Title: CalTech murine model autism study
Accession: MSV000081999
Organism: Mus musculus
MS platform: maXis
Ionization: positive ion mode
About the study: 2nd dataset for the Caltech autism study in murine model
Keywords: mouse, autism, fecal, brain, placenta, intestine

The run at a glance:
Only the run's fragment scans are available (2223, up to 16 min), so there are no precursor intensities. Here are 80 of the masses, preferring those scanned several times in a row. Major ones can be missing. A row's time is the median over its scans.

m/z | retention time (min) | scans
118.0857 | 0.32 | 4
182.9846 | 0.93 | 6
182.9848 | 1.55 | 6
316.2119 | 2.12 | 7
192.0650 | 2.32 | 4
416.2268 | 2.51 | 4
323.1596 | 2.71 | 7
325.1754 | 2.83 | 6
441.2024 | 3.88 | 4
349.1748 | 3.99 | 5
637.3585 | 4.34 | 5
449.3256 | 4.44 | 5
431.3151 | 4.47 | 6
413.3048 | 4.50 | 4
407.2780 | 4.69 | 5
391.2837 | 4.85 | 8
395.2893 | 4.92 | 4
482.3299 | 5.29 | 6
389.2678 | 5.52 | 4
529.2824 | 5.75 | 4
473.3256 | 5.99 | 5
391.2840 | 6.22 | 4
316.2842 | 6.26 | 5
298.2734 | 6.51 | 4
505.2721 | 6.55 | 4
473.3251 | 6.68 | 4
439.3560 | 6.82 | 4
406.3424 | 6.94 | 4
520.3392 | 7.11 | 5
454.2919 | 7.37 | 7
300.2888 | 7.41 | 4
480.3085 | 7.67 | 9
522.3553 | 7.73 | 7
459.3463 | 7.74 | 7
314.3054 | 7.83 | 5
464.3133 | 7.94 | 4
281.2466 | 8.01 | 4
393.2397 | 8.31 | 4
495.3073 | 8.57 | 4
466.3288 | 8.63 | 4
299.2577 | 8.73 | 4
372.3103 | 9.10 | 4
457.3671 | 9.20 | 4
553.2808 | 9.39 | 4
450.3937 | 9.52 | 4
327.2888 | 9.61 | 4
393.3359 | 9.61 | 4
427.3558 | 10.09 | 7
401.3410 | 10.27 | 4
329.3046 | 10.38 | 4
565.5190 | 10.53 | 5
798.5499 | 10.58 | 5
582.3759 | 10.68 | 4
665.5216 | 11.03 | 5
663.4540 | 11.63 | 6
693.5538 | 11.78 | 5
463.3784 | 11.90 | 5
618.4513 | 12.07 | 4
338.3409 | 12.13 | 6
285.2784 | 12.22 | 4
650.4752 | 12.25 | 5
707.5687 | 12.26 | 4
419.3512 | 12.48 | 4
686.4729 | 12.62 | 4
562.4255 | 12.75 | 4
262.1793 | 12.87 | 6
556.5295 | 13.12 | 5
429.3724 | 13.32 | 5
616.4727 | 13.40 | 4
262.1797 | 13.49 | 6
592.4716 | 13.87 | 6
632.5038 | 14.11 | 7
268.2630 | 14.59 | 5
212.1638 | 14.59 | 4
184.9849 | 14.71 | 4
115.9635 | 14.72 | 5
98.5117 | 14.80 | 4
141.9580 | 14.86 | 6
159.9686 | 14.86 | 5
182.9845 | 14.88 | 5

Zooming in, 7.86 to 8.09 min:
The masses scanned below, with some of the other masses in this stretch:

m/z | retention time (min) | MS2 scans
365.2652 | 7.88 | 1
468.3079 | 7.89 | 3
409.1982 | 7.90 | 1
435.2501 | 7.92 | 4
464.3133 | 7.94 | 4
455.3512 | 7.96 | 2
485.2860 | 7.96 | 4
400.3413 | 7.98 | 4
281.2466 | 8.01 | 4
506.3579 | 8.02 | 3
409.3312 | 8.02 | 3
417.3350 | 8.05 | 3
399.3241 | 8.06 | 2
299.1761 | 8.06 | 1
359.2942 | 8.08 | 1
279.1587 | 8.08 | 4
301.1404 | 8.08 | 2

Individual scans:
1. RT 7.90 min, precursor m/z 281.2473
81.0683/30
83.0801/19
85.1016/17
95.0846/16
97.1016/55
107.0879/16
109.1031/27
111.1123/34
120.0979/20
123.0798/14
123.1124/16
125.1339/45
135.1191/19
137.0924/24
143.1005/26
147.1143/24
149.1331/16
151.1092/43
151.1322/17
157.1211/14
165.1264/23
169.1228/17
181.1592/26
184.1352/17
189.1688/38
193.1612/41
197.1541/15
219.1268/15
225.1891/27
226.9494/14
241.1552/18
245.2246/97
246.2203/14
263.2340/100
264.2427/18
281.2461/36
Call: Assigned ions: 245.2246 C18H29+, 165.1264 C11H17O+, 97.1016 C7H13+. Composition C18H33O2+; not identified further. Much of the strong signal is not assigned to this ion.

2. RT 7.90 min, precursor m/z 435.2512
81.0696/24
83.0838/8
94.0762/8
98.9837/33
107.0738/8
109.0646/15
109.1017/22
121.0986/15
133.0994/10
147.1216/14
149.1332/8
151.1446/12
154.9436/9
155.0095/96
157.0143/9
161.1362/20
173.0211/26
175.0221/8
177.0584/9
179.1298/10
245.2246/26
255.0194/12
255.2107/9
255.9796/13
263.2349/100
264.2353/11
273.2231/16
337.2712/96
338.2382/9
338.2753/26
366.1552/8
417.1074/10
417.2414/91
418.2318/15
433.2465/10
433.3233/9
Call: Fragment formulas: 337.2712 C21H37O3+, 263.2349 C18H31O+, 155.0095 C3H8O5P+, 98.9837 H4O4P+. Tentatively the lipid LPA 18:2 (C21H39O7P, [M+H]+). (p = 0.52)

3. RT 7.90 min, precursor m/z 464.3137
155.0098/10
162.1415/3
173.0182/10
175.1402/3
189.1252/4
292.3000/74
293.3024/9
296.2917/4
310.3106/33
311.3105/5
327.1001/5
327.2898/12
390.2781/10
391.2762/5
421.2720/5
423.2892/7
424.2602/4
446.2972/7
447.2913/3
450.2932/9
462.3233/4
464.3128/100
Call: Tentatively the lipid LPE O-18:2 (C23H46NO6P, [M+H]+). A better scan would help confirm this. (p = 0.54)

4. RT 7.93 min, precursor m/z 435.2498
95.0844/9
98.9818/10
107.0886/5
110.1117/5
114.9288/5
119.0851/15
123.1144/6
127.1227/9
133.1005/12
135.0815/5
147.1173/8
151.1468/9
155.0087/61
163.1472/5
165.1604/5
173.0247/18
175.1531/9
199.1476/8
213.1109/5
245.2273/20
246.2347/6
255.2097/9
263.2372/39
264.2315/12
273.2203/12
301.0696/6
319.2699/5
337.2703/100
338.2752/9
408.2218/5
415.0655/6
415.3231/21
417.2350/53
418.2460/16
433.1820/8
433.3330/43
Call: Fragments: 273.2203 C19H29O+, 263.2372 C18H31O+, 255.2097 C19H27+, 133.1005 C10H13+, 119.0851 C9H11+, 95.0844 C7H11+. Composition C21H40O7P+; not identified further. Much of the strong signal is not assigned to this ion.

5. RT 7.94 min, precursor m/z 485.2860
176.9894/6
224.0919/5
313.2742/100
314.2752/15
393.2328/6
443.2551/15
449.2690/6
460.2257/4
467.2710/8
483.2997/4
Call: Composition C22H46O9P+; not identified further.

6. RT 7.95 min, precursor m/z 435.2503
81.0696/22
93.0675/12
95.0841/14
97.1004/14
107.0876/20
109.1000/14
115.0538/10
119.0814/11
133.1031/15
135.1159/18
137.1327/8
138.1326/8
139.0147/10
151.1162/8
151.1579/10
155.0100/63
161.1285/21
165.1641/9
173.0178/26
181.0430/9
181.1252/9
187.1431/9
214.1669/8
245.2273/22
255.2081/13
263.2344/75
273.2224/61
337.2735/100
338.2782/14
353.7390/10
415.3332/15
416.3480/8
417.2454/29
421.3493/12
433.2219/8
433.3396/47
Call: Fragments: 337.2735 C21H37O3+, 155.0100 C3H8O5P+, 81.0696 C6H9+. Likely the lipid LPA 18:2 (C21H39O7P, [M+H]+).

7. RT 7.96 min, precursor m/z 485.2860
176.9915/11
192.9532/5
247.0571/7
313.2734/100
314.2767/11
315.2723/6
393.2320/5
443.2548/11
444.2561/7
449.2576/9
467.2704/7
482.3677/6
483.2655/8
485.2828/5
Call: Assigned product ions: 313.2734 C19H37O3+, 247.0571 C6H16O8P+. Likely the lipid LPG 16:0 (C22H45O9P, [M+H]+). (p = 0.75)

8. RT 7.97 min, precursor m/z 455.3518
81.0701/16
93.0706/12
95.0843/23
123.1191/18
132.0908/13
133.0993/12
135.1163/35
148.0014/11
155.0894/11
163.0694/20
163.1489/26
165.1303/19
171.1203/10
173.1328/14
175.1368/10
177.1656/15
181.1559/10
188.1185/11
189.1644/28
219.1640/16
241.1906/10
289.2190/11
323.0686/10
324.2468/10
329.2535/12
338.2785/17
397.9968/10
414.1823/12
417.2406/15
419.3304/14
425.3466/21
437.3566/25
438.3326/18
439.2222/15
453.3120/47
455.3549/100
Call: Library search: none. No confident formula. Precursor loses 2 H2O to 419.3304. By mass alone: 135.1163 C10H15+, 81.0701 C6H9+.

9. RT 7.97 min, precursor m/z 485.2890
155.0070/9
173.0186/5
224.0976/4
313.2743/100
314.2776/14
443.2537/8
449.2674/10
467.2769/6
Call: Composition C22H46O9P+; not identified further. A better scan would help confirm this.

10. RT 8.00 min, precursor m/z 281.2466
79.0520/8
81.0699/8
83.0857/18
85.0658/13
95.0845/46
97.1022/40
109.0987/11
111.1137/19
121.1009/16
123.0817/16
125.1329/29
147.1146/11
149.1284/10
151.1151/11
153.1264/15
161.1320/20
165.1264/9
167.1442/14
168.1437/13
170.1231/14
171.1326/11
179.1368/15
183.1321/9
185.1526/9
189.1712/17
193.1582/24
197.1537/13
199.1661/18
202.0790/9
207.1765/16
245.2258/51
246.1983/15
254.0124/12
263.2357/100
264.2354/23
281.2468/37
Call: Composition C18H33O2+; not identified further. A better scan would help confirm this. (p = 0.97)

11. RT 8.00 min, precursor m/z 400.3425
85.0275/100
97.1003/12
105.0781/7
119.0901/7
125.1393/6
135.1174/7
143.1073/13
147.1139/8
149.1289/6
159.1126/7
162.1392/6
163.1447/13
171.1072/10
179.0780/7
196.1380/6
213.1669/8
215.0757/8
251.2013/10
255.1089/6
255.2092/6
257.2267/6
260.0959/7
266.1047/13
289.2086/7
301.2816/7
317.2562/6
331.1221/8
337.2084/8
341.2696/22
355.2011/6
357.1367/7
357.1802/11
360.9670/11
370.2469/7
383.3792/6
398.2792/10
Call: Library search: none. Formula candidates: C23H46NO4+, score 0.08. Precursor loses C3H9N to 341.2696. By mass alone: 97.1003 C7H13+, 85.0275 C4H5O2+.

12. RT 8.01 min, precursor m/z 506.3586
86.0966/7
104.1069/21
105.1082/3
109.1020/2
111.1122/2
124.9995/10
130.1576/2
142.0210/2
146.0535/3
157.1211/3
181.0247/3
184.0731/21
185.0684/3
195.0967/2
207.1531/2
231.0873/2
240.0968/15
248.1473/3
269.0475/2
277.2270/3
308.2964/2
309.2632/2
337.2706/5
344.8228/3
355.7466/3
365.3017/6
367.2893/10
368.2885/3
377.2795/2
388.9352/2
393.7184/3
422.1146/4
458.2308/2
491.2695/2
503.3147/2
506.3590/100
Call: Fragments: 184.0731 C5H15NO4P+, 124.9995 C2H6O4P+, 104.1069 C5H14NO+. Likely the lipid LPC O-18:2 (C26H52NO6P, [M+H]+).

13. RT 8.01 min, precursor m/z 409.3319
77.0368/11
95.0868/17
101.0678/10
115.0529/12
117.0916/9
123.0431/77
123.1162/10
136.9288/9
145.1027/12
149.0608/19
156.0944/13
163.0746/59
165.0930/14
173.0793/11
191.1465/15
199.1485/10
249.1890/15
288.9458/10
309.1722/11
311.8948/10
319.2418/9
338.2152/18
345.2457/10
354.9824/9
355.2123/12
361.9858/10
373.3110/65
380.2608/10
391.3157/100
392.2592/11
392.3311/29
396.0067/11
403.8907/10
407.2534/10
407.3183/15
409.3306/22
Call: Tentative composition C25H45O4+. A better scan would help confirm this.

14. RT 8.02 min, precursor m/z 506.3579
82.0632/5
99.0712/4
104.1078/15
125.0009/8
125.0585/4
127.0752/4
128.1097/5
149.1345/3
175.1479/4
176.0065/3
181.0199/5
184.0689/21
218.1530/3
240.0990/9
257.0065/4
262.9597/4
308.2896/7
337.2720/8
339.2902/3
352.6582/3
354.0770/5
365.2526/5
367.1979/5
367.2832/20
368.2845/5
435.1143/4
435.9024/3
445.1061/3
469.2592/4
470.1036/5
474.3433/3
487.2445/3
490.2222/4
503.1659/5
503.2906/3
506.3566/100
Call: Composition C26H53NO6P+; not identified further. A better scan would help confirm this.

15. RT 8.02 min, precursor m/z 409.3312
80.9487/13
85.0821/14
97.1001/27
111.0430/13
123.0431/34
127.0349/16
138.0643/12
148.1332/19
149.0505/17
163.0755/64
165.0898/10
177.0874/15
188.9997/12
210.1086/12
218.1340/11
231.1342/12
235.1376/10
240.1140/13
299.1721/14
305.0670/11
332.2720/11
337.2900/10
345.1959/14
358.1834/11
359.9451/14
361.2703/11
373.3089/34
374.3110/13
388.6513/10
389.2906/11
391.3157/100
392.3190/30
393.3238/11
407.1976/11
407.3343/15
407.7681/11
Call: Peaks explained: 373.3089 C25H41O2+, 163.0755 C10H11O2+, 123.0431 C7H7O2+. C25H45O4+; most likely C25H44O4 as [M+H]+. No structure assigned. Much of the strong signal is not assigned to this ion.

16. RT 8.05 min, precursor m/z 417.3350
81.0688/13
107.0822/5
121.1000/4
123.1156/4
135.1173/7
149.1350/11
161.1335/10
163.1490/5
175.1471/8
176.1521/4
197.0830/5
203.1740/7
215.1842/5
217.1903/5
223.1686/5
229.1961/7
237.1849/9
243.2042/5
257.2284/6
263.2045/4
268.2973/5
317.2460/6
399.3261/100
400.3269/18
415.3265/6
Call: Composition C27H45O3+; not identified further. A better scan would help confirm this. (p = 0.91).
Possible structures for C27H44O3 [M+H]+ (probability): Tacalcitol, C=C1C(=CC=C2CCCC3(C)C2CCC3C(C)CCC(O)C(C)C)CC(O)CC1O, p=38%; not listed, p=62%

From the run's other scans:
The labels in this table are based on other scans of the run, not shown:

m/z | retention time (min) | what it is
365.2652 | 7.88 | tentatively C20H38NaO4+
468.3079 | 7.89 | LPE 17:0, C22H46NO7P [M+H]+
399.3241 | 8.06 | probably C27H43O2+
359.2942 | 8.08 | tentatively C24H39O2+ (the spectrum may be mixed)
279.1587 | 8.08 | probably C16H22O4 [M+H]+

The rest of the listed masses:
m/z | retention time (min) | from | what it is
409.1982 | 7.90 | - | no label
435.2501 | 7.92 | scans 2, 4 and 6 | likely LPA 18:2, C21H39O7P [M+H]+
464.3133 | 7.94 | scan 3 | tentatively LPE O-18:2, C23H46NO6P [M+H]+
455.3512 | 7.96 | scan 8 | no label
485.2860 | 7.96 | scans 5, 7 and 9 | likely LPG 16:0, C22H45O9P [M+H]+
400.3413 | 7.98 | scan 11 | no label
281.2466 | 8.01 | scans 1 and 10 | probably C18H33O2+ (the spectrum may be mixed)
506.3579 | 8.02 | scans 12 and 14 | likely LPC O-18:2, C26H52NO6P [M+H]+
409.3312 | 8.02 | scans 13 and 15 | probably C25H44O4 [M+H]+ (the spectrum may be mixed)
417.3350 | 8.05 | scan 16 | probably C27H45O3+
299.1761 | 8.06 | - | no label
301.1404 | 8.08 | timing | probably [M+Na]+ of the molecule that gives 279.1587 (C16H22O4)

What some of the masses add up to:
- At 8.08 min, 2 masses probably come from one molecule, C16H22O4: 279.1587 [M+H]+ and 301.1404 [M+Na]+.